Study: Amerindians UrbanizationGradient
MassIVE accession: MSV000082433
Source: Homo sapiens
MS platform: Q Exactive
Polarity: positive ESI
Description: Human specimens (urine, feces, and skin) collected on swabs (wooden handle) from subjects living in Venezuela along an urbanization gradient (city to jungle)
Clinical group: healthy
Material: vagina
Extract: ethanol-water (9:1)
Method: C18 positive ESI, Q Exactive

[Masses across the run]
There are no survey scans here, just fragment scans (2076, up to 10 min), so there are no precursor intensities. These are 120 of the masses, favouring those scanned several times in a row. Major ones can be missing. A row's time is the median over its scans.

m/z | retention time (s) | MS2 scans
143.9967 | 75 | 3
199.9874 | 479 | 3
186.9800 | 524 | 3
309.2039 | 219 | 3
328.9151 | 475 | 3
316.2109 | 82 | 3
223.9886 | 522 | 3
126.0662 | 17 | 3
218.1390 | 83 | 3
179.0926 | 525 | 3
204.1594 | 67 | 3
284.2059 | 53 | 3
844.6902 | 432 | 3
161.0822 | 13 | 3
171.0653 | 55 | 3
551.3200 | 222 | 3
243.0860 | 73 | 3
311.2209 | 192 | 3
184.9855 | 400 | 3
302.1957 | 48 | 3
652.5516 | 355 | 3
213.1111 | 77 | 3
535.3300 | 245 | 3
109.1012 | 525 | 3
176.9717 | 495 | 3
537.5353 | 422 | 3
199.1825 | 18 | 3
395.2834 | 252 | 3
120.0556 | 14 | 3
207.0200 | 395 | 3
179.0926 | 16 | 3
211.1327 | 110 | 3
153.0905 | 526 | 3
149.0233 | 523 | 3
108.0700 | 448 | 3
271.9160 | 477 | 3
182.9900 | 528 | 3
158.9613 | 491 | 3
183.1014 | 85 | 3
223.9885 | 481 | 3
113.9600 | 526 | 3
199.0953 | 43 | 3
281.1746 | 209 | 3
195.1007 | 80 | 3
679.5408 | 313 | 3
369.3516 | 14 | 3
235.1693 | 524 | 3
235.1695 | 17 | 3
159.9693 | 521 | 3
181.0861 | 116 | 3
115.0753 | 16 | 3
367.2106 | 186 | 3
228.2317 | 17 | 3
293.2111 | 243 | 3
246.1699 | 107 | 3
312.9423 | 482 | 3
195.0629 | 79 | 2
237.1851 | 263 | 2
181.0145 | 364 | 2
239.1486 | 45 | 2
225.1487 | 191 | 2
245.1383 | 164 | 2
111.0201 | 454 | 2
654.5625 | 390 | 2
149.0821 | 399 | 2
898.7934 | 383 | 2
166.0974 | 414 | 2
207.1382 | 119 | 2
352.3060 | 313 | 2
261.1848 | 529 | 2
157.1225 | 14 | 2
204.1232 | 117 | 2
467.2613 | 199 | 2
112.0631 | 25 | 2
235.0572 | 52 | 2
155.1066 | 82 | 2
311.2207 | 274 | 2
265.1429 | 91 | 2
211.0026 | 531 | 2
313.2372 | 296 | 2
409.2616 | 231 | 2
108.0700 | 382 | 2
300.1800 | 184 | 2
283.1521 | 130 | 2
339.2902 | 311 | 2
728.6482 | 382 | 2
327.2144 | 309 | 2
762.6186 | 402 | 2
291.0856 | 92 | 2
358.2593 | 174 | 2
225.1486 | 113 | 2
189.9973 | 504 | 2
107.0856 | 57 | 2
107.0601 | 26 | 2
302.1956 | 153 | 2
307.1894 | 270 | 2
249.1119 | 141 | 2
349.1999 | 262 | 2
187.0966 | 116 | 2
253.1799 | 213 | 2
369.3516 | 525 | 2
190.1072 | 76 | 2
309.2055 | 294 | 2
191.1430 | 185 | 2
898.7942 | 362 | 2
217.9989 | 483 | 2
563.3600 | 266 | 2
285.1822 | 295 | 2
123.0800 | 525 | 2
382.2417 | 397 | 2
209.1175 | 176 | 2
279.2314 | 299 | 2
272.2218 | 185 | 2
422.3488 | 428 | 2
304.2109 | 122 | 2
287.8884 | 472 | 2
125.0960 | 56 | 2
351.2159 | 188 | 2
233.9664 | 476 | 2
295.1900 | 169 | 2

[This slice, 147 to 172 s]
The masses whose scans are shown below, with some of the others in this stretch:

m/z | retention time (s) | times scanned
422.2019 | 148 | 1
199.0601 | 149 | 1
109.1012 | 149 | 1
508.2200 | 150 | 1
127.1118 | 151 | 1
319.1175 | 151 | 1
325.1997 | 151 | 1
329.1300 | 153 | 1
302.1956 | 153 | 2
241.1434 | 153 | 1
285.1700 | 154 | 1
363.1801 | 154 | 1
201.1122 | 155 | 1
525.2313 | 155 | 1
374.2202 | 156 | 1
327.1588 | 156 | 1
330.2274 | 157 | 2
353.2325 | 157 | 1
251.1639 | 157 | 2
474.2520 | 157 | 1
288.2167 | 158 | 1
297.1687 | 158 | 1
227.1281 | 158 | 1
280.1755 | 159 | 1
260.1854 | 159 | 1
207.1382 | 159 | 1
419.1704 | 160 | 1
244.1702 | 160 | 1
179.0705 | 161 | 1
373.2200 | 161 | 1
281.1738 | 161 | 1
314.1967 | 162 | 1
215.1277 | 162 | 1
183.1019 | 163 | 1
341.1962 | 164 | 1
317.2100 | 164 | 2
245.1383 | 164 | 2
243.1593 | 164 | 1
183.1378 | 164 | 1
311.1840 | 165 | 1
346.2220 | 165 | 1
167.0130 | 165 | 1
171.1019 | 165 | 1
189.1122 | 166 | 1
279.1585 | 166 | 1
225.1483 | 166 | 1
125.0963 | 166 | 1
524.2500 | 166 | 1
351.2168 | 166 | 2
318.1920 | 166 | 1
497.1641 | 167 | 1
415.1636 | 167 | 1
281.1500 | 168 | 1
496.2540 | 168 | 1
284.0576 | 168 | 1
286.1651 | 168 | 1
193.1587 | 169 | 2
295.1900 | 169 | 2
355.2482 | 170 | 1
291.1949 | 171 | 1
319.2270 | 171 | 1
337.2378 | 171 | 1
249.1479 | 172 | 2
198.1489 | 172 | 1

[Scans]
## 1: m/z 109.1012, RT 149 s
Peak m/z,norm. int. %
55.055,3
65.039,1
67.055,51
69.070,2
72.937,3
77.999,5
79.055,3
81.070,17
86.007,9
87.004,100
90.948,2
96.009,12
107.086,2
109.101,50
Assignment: Ion formula C8H13+; adduct and structure open.

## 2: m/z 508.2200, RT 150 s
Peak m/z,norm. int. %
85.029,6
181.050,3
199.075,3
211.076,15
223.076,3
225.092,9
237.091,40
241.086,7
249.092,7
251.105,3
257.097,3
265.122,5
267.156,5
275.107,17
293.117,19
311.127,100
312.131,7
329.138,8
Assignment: Likely formula C25H30O10 ([M+NH4]+, ion C25H34NO10+). (p = 0.99). Likely class: Diarylheptanoids.
Fragment ions:
  329.138 = C19H21O5+
  311.127 = C19H19O4+
  275.107 = C19H15O2+
  265.122 = C18H17O2+
  249.092 = C17H13O2+
  241.086 = C15H13O3+
  237.091 = C16H13O2+
  225.092 = C15H13O2+
  211.076 = C14H11O2+
  85.029 = C4H5O2+

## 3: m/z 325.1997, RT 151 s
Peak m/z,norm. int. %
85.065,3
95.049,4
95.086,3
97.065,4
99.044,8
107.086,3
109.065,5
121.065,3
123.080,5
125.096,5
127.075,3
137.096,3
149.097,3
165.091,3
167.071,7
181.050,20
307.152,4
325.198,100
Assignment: Candidate ion formulas, none certain: C18H29O5+ 0.85. Assuming C18H29O5+: assigned ions: 181.050 C9H9O4+, 167.071 C9H11O3+, 165.091 C10H13O2+, 149.097 C10H13O+, 137.096 C9H13O+, 127.075 C7H11O2+, 121.065 C8H9O+, 109.065 C7H9O+, 107.086 C8H11+, 99.044 C5H7O2+, 97.065 C6H9O+, 95.086 C7H11+, 95.049 C6H7O+, 85.065 C5H9O+. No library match.

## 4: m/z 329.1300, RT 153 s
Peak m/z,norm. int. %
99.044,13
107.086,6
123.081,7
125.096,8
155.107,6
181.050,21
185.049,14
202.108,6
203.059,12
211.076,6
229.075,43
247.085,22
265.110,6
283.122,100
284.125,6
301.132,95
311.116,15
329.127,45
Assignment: Low-mass fragments fit 107.086 C8H11+. Candidate ion formulas, none certain: C21H17N2O2+ 0.49. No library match.

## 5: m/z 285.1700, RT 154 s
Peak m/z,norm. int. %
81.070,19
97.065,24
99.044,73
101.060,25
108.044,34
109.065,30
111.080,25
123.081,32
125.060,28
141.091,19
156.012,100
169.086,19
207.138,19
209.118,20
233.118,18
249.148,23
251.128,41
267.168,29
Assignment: Mass differences fit 2 H2O to 249.148. Low-mass fragments fit 81.070 C6H9+. Formula: undetermined. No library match.

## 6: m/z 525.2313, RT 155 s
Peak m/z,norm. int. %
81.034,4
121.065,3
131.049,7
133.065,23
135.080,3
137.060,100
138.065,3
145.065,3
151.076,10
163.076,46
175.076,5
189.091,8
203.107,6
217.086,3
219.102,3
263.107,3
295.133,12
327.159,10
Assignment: [M+H]+ of C26H36O11; a weak lead is Secoisolariciresinol monoglucoside, COc1cc(CC(CO)C(COC2OC(CO)C(O)C(O)C2O)Cc2ccc(O)c(OC)c2)ccc1O or something close to it. (p = 0.51). Likely class: Lignan glycosides.
Fragment ions:
  327.159 = C20H23O4+
  203.107 = C13H15O2+
  189.091 = C12H13O2+
  175.076 = C11H11O2+
  163.076 = C10H11O2+
  151.076 = C9H11O2+
  137.060 = C8H9O2+
  133.065 = C9H9O+
  131.049 = C9H7O+
Candidates for C26H36O11 [M+H]+, with the chance of each:
  Secoisolariciresinol monoglucoside, COc1cc(CC(CO)C(COC2OC(CO)C(O)C(O)C2O)Cc2ccc(O)c(OC)c2)ccc1O, p=27%
  something else, p=73%

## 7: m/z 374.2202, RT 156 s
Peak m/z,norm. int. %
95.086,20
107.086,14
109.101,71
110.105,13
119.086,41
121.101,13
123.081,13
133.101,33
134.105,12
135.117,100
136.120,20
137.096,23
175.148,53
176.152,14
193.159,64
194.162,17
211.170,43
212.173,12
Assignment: Low-mass fragments fit 135.117 C10H15+, 119.086 C9H11+, 109.101 C8H13+, 107.086 C8H11+, 95.086 C7H11+. Formula: undetermined. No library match.

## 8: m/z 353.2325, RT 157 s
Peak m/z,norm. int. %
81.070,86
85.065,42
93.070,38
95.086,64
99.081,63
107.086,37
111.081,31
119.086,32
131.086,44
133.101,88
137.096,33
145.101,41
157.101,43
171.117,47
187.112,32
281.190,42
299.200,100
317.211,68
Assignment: Likely formula C20H32O5 ([M+H]+, ion C20H33O5+). (p = 0.84).
Fragment ions:
  317.211 = C20H29O3+ (2 H2O lost)
  299.200 = C20H27O2+ (3 H2O lost)
  281.190 = C20H25O+
  187.112 = C13H15O+
  171.117 = C13H15+
  157.101 = C12H13+
  145.101 = C11H13+
  137.096 = C9H13O+
  131.086 = C10H11+
  119.086 = C9H11+
  111.081 = C7H11O+
  107.086 = C8H11+
  99.081 = C6H11O+
  95.086 = C7H11+
  93.070 = C7H9+
  85.065 = C5H9O+
  81.070 = C6H9+

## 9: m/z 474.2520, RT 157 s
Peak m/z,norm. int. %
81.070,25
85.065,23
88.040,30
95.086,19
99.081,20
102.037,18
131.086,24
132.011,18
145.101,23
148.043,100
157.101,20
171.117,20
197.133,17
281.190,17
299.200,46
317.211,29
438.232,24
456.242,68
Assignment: Likely formula C23H39NO7S ([M+H]+, ion C23H40NO7S+). (p = 0.80).
Fragment ions:
  456.242 = C23H38NO6S+ (H2O lost)
  438.232 = C23H36NO5S+ (2 H2O lost)
  317.211 = C20H29O3+
  299.200 = C20H27O2+
  281.190 = C20H25O+
  197.133 = C15H17+
  171.117 = C13H15+
  157.101 = C12H13+
  148.043 = C5H10NO2S+
  145.101 = C11H13+
  132.011 = C4H6NO2S+
  131.086 = C10H11+
  102.037 = C4H8NS+
  99.081 = C6H11O+
  95.086 = C7H11+
  88.040 = C3H6NO2+
  85.065 = C5H9O+
  81.070 = C6H9+

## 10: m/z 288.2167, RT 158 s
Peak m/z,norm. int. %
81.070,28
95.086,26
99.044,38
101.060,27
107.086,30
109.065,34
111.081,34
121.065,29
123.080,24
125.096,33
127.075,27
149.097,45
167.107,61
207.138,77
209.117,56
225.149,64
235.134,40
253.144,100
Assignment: Ion formula probably C15H30NO4+. A better scan would help confirm this. (p = 0.76).
Fragment ions:
  225.149 = C13H21O3+
  207.138 = C13H19O2+
  149.097 = C10H13O+
  127.075 = C7H11O2+
  121.065 = C8H9O+
  111.081 = C7H11O+
  109.065 = C7H9O+
  107.086 = C8H11+
  101.060 = C5H9O2+
  99.044 = C5H7O2+
  95.086 = C7H11+
  81.070 = C6H9+

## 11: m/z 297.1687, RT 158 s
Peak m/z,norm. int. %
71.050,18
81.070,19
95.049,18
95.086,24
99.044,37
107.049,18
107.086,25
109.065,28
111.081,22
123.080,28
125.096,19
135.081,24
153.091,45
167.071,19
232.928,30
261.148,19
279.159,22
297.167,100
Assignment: Mass differences fit H2O to 279.159, 2 H2O to 261.148. Low-mass fragments fit 107.086 C8H11+, 95.086 C7H11+, 81.070 C6H9+. Formula: undetermined. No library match.

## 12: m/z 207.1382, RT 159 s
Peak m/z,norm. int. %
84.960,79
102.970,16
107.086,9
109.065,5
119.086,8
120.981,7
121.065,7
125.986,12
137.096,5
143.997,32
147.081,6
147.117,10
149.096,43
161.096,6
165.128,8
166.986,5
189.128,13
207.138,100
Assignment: Likely formula C13H18O2 ([M+H]+, ion C13H19O2+).

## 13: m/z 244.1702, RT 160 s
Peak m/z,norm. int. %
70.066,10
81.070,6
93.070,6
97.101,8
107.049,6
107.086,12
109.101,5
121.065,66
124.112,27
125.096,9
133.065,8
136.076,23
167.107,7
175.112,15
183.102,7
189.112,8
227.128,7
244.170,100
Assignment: Ion formula C16H22NO+; adduct and structure open. (p = 1.00).
Fragment ions:
  244.170 = C16H22NO+ (precursor)
  175.112 = C12H15O+ (C4H7N lost)
  136.076 = C8H10NO+
  133.065 = C9H9O+
  124.112 = C8H14N+
  121.065 = C8H9O+
  109.101 = C8H13+
  107.086 = C8H11+
  107.049 = C7H7O+
  97.101 = C7H13+
  93.070 = C7H9+
  81.070 = C6H9+
  70.066 = C4H8N+

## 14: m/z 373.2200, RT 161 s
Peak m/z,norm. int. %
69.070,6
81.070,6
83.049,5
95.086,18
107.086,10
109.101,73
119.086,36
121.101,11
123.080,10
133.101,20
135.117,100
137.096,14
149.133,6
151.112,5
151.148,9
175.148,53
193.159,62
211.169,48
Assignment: Likely formula C19H32O7 ([M+H]+, ion C19H33O7+). (p = 0.98).
Fragment ions:
  211.169 = C13H23O2+
  193.159 = C13H21O+
  175.148 = C13H19+
  151.148 = C11H19+
  151.112 = C10H15O+
  149.133 = C11H17+
  137.096 = C9H13O+
  135.117 = C10H15+
  119.086 = C9H11+
  109.101 = C8H13+
  107.086 = C8H11+
  95.086 = C7H11+
  83.049 = C5H7O+
  81.070 = C6H9+
  69.070 = C5H9+
Candidates for C19H32O7 [M+H]+, with the chance of each:
  CC1=CC(=O)CC(C)(C)C1CCC(C)OC1OC(CO)C(O)C(O)C1O, p=12%
  something else, p=88%

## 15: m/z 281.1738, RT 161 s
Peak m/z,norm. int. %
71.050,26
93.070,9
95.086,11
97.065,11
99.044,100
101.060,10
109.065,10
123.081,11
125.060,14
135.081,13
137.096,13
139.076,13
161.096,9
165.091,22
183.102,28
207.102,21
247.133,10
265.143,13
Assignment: Likely formula C16H24O4 ([M+H]+, ion C16H25O4+). (p = 0.84).
Fragment ions:
  265.143 = C15H21O4+ (CH4 lost)
  247.133 = C15H19O3+
  207.102 = C12H15O3+ (C4H10O lost)
  183.102 = C10H15O3+ (C6H10O lost)
  165.091 = C10H13O2+
  161.096 = C11H13O+
  139.076 = C8H11O2+
  137.096 = C9H13O+
  135.081 = C9H11O+
  125.060 = C7H9O2+
  109.065 = C7H9O+
  101.060 = C5H9O2+
  99.044 = C5H7O2+
  97.065 = C6H9O+
  95.086 = C7H11+
  93.070 = C7H9+
  71.050 = C4H7O+
Candidates for C16H24O4 [M+H]+, with the chance of each:
  2,7,13,18-tetraoxatetracyclo[10.8.0.03,8.014,19]icos-9-ene, C1=CC2OCCCC2OC2CC3OCCCC3OC2C1, p=9%
  2,7,12,17-tetraoxatetracyclo[9.9.0.03,8.013,18]icos-4-ene, C1=CC2OC3CCC4OCCCC4OC3CCC2OC1, p=6%
  something else, p=85%

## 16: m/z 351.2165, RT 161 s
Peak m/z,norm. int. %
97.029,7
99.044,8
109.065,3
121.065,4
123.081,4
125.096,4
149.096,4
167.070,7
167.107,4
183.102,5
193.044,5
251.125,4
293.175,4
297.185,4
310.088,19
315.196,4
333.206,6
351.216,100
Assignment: Ion formula C20H31O5+; adduct and structure open. A better scan would help confirm this. (p = 0.98).
Fragment ions:
  351.216 = C20H31O5+ (precursor)
  333.206 = C20H29O4+ (H2O lost)
  315.196 = C20H27O3+ (2 H2O lost)
  297.185 = C20H25O2+ (3 H2O lost)
  293.175 = C17H25O4+ (C3H6O lost)
  183.102 = C10H15O3+
  167.107 = C10H15O2+
  167.070 = C9H11O3+
  149.096 = C10H13O+
  121.065 = C8H9O+
  109.065 = C7H9O+
  99.044 = C5H7O2+
  97.029 = C5H5O2+

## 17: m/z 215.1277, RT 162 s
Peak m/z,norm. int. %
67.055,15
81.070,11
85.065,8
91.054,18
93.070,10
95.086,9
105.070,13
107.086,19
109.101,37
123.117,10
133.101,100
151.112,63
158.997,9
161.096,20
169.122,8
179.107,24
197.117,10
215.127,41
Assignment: Tentatively the lipid FA 11:2;O2 (C11H18O4, [M+H]+). (p = 0.60).
Fragment ions:
  215.127 = C11H19O4+ (precursor)
  197.117 = C11H17O3+ (H2O lost)
  179.107 = C11H15O2+ (2 H2O lost)
  169.122 = C10H17O2+ (CH2O2 lost)
  161.096 = C11H13O+ (3 H2O lost)
  151.112 = C10H15O+ (CH2O2 + H2O lost)
  123.117 = C9H15+ (C2H4O4 lost)
  109.101 = C8H13+
  107.086 = C8H11+
  105.070 = C8H9+
  95.086 = C7H11+
  93.070 = C7H9+
  91.054 = C7H7+
  85.065 = C5H9O+
  81.070 = C6H9+
  67.055 = C5H7+

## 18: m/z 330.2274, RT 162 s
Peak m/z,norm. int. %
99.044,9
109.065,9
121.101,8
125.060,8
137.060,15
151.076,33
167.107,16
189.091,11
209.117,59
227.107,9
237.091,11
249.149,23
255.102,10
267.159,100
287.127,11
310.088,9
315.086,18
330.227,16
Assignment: Likely formula C17H28O5 ([M+NH4]+, ion C17H32NO5+). (p = 0.80).
Fragment ions:
  330.227 = C17H32NO5+ (precursor)
  267.159 = C15H23O4+
  249.149 = C15H21O3+
  167.107 = C10H15O2+
  151.076 = C9H11O2+
  137.060 = C8H9O2+
  125.060 = C7H9O2+
  109.065 = C7H9O+
  99.044 = C5H7O2+
Candidates for C17H28O5 [M+NH4]+, with the chance of each:
  Arteether, CCOC1OC2OC3(C)CCC4C(C)CCC(C1C)C24OO3, p=21%
  something else, p=79%

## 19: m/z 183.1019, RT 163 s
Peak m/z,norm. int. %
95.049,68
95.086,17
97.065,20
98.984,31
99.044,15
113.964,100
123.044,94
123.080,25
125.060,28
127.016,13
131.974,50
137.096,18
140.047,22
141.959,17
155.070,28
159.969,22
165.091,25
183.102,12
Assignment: Likely formula C10H14O3 ([M+H]+, ion C10H15O3+). (p = 0.79).
Fragment ions:
  183.102 = C10H15O3+ (precursor)
  165.091 = C10H13O2+ (H2O lost)
  155.070 = C8H11O3+ (C2H4 lost)
  140.047 = C7H8O3+•
  137.096 = C9H13O+ (CH2O2 lost)
  125.060 = C7H9O2+ (C3H6O lost)
  123.044 = C7H7O2+ (C3H8O lost)
  99.044 = C5H7O2+ (C5H8O lost)
  97.065 = C6H9O+ (C4H6O2 lost)
  95.086 = C7H11+ (C3H4O3 lost)
  95.049 = C6H7O+ (C4H8O2 lost)

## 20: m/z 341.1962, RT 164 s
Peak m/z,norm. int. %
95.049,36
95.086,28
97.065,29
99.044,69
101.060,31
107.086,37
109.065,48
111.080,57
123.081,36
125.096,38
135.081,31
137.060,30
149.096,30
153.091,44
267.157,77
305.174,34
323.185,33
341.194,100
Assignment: Ion formula probably C18H29O6+. A better scan would help confirm this. (p = 0.75).
Fragment ions:
  341.194 = C18H29O6+ (precursor)
  323.185 = C18H27O5+ (H2O lost)
  305.174 = C18H25O4+ (2 H2O lost)
  153.091 = C9H13O2+
  149.096 = C10H13O+
  137.060 = C8H9O2+
  135.081 = C9H11O+
  111.080 = C7H11O+
  109.065 = C7H9O+
  107.086 = C8H11+
  101.060 = C5H9O2+
  99.044 = C5H7O2+
  97.065 = C6H9O+
  95.086 = C7H11+
  95.049 = C6H7O+

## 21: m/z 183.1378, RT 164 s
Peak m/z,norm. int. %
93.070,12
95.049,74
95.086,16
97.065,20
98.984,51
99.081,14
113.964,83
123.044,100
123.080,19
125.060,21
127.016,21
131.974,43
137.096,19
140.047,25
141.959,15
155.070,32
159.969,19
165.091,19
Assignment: Likely formula C11H18O2 ([M+H]+, ion C11H19O2+). Much of the strong signal is not assigned to this ion.

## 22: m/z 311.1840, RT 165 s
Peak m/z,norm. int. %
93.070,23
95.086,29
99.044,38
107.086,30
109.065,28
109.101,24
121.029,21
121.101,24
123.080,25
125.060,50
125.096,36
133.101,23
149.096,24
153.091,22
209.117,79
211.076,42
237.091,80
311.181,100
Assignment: Low-mass fragments fit 109.101 C8H13+, 107.086 C8H11+, 95.086 C7H11+, 93.070 C7H9+. Formula: undetermined. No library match.

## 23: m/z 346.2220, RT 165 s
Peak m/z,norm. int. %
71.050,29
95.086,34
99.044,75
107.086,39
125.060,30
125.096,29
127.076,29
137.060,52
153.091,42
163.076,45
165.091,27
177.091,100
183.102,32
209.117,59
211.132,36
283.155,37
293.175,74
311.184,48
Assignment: Likely formula C17H28O6 ([M+NH4]+, ion C17H32NO6+). (p = 0.85).
Fragment ions:
  311.184 = C17H27O5+ (H2O + NH3 lost)
  293.175 = C17H25O4+ (2 H2O + NH3 lost)
  283.155 = C15H23O5+
  211.132 = C12H19O3+
  183.102 = C10H15O3+
  177.091 = C11H13O2+
  165.091 = C10H13O2+
  163.076 = C10H11O2+
  153.091 = C9H13O2+
  137.060 = C8H9O2+
  127.076 = C7H11O2+
  125.060 = C7H9O2+
  107.086 = C8H11+
  99.044 = C5H7O2+
  95.086 = C7H11+
  71.050 = C4H7O+

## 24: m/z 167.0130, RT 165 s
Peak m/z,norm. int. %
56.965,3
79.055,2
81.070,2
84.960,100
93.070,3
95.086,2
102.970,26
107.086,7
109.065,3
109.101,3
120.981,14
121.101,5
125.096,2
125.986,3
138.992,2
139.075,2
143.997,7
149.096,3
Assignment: Likely inorganic or metal-containing ion. (p = 0.80)

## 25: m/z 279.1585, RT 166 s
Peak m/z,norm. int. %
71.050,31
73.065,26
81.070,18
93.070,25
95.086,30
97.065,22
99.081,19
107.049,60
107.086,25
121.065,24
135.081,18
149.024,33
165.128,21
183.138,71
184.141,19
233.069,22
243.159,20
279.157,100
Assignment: Candidate ion formulas, none certain: C16H23O4+ 0.85. The first would be C16H22O4 as [M+H]+. Assuming C16H23O4+: fragment formulas: 183.138 C11H19O2+, 165.128 C11H17O+, 149.024 C8H5O3+, 135.081 C9H11O+, 121.065 C8H9O+, 107.086 C8H11+, 107.049 C7H7O+, 99.081 C6H11O+, 97.065 C6H9O+, 95.086 C7H11+, 93.070 C7H9+, 81.070 C6H9+, 73.065 C4H9O+, 71.050 C4H7O+. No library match.

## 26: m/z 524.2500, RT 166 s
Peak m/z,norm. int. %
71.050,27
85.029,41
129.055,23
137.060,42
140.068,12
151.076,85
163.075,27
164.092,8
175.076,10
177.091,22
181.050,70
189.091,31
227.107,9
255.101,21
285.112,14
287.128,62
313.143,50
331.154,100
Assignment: [M+NH4]+ of C26H34O10; a weak lead is COc1ccc(C2Oc3c(OC)cc(CCCO)cc3C2COC2OC(C)C(O)C(O)C2O)cc1O or something close to it. (p = 0.52). Likely class: 2-arylbenzofuran flavonoids.
Fragment ions:
  331.154 = C19H23O5+
  313.143 = C19H21O4+
  287.128 = C17H19O4+
  285.112 = C17H17O4+
  255.101 = C16H15O3+
  227.107 = C15H15O2+
  189.091 = C12H13O2+
  181.050 = C9H9O4+
  177.091 = C11H13O2+
  175.076 = C11H11O2+
  164.092 = C6H14NO4+
  163.075 = C10H11O2+
  151.076 = C9H11O2+
  137.060 = C8H9O2+
  129.055 = C6H9O3+
  85.029 = C4H5O2+
  71.050 = C4H7O+

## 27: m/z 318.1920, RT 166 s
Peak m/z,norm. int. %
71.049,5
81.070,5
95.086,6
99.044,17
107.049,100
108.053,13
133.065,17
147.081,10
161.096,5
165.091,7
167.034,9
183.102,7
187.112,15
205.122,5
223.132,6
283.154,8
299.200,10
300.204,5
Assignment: Likely formula C15H24O6 ([M+NH4]+, ion C15H28NO6+). (p = 0.74).
Fragment ions:
  283.154 = C15H23O5+ (H2O + NH3 lost)
  223.132 = C13H19O3+
  205.122 = C13H17O2+
  187.112 = C13H15O+
  183.102 = C10H15O3+
  167.034 = C8H7O4+
  165.091 = C10H13O2+
  161.096 = C11H13O+
  147.081 = C10H11O+
  133.065 = C9H9O+
  107.049 = C7H7O+
  99.044 = C5H7O2+
  95.086 = C7H11+
  81.070 = C6H9+
  71.049 = C4H7O+

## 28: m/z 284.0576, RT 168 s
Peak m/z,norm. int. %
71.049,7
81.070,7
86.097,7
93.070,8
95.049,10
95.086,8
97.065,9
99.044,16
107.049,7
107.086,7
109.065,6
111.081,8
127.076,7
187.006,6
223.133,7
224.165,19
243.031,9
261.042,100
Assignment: Low-mass fragments fit 107.086 C8H11+, 95.086 C7H11+, 93.070 C7H9+, 81.070 C6H9+. Formula: undetermined. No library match.

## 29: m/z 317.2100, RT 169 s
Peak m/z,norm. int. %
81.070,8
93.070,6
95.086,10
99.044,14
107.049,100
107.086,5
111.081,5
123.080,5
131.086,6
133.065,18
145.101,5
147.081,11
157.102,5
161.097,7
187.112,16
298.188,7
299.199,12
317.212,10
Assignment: Ion formula C20H29O3+; adduct and structure open. (p = 0.93).
Fragment ions:
  317.212 = C20H29O3+ (precursor)
  299.199 = C20H27O2+ (H2O lost)
  187.112 = C13H15O+
  161.097 = C11H13O+
  157.102 = C12H13+
  147.081 = C10H11O+
  145.101 = C11H13+
  133.065 = C9H9O+
  131.086 = C10H11+
  111.081 = C7H11O+
  107.086 = C8H11+
  107.049 = C7H7O+
  99.044 = C5H7O2+
  95.086 = C7H11+
  93.070 = C7H9+
  81.070 = C6H9+

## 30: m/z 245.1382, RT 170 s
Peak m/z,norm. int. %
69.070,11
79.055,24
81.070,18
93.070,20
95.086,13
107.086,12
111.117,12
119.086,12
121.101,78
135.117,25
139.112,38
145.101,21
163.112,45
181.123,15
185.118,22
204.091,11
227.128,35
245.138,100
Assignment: Likely formula C12H20O5 ([M+H]+, ion C12H21O5+). (p = 0.93).
Fragment ions:
  245.138 = C12H21O5+ (precursor)
  227.128 = C12H19O4+ (H2O lost)
  185.118 = C10H17O3+ (C2H4O2 lost)
  181.123 = C11H17O2+ (CH2O2 + H2O lost)
  163.112 = C11H15O+
  145.101 = C11H13+
  139.112 = C9H15O+
  135.117 = C10H15+
  119.086 = C9H11+
  111.117 = C8H15+
  107.086 = C8H11+
  95.086 = C7H11+
  93.070 = C7H9+
  81.070 = C6H9+
  79.055 = C6H7+
  69.070 = C5H9+
Candidates for C12H20O5 [M+H]+, with the chance of each:
  Pandangolide 1a, CC1CCCCCC(O)C(=O)C(O)CC(=O)O1, p=9%
  6-[5-(carboxymethyl)oxolan-2-yl]hexanoic acid, O=C(O)CCCCCC1CCC(CC(=O)O)O1, p=5%
  O=C(O)CCCCCCCC1OC(=O)CC1O, p=3%
  something else, p=83%

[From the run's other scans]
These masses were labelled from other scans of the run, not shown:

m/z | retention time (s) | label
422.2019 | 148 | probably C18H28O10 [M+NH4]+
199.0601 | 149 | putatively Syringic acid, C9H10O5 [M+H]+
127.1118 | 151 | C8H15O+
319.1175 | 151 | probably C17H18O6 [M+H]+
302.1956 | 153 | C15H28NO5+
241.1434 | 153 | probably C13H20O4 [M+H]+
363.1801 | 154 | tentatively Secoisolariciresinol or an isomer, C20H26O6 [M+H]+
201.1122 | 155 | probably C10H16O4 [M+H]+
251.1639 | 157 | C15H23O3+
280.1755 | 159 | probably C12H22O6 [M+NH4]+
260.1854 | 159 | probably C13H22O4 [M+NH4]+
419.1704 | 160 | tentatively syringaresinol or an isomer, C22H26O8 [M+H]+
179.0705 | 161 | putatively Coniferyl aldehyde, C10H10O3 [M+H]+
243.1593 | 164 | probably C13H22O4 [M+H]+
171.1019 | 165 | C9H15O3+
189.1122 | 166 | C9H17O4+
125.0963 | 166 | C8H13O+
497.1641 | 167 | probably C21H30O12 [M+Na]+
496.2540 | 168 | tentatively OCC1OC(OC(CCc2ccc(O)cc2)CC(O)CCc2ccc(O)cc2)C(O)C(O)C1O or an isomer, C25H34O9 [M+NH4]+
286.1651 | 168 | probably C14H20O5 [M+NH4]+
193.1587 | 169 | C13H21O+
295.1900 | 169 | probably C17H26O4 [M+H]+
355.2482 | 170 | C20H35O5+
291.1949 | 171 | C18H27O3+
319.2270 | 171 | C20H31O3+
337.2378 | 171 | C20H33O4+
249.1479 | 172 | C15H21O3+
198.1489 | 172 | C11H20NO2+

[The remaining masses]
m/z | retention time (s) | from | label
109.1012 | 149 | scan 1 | probably C8H13+
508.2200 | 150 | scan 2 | probably C25H30O10 [M+NH4]+
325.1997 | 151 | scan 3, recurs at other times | no label (perhaps background, or a peak's tail)
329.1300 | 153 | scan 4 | no label
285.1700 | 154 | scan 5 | no label
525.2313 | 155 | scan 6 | tentatively Secoisolariciresinol monoglucoside or an isomer, C26H36O11 [M+H]+
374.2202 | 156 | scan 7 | no label
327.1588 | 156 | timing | probably [M+H-2H2O]+ of the molecule that gives 363.1801 (tentatively Secoisolariciresinol or an isomer)
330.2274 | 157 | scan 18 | probably C17H28O5 [M+NH4]+
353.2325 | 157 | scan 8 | probably C20H32O5 [M+H]+
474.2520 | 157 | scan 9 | probably C23H39NO7S [M+H]+
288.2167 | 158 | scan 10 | tentatively C15H30NO4+
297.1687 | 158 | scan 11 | no label
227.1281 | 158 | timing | probably [M+H-2H2O]+ of the molecule that gives 280.1755 (C12H22O6)
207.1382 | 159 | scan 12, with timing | probably [M+H-2H2O]+ of the molecule that gives 260.1854 (C13H22O4)
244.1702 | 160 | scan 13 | C16H22NO+
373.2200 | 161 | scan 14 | probably C19H32O7 [M+H]+
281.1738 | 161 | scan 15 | probably C16H24O4 [M+H]+
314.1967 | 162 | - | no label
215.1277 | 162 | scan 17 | tentatively FA 11:2;O2, C11H18O4 [M+H]+
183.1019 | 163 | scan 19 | probably C10H14O3 [M+H]+
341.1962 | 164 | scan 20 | tentatively C18H29O6+
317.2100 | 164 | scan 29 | C20H29O3+
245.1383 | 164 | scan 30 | probably C12H20O5 [M+H]+
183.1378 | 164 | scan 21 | probably C11H18O2 [M+H]+ (the spectrum may be mixed)
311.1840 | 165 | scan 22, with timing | probably [M+H-H2O]+ of the molecule that gives 346.2220 (C17H28O6)
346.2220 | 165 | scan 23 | probably C17H28O6 [M+NH4]+
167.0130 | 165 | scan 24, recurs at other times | probably an inorganic or metal-containing ion (perhaps background, or a peak's tail)
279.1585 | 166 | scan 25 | no label
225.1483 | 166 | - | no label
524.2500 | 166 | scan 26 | tentatively COc1ccc(C2Oc3c(OC)cc(CCCO)cc3C2COC2OC(C)C(O)C(O)C2O)cc1O or an isomer, C26H34O10 [M+NH4]+
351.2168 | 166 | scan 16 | probably C20H31O5+
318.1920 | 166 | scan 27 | probably C15H24O6 [M+NH4]+
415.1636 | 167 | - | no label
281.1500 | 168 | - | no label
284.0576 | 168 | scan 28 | no label

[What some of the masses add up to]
- At 154 s, 2 masses probably come from one molecule, tentatively Secoisolariciresinol or an isomer (C20H26O6): 363.1801 [M+H]+ and 327.1588 [M+H-2H2O]+.
- At 159 s, 2 masses probably come from one molecule, C12H22O6: 280.1755 [M+NH4]+ and 227.1281 [M+H-2H2O]+.
- At 159 s, 2 masses probably come from one molecule, C13H22O4: 260.1854 [M+NH4]+ and 207.1382 [M+H-2H2O]+.
- At 165 s, 2 masses probably come from one molecule, C17H28O6: 346.2220 [M+NH4]+ and 311.1840 [M+H-H2O]+.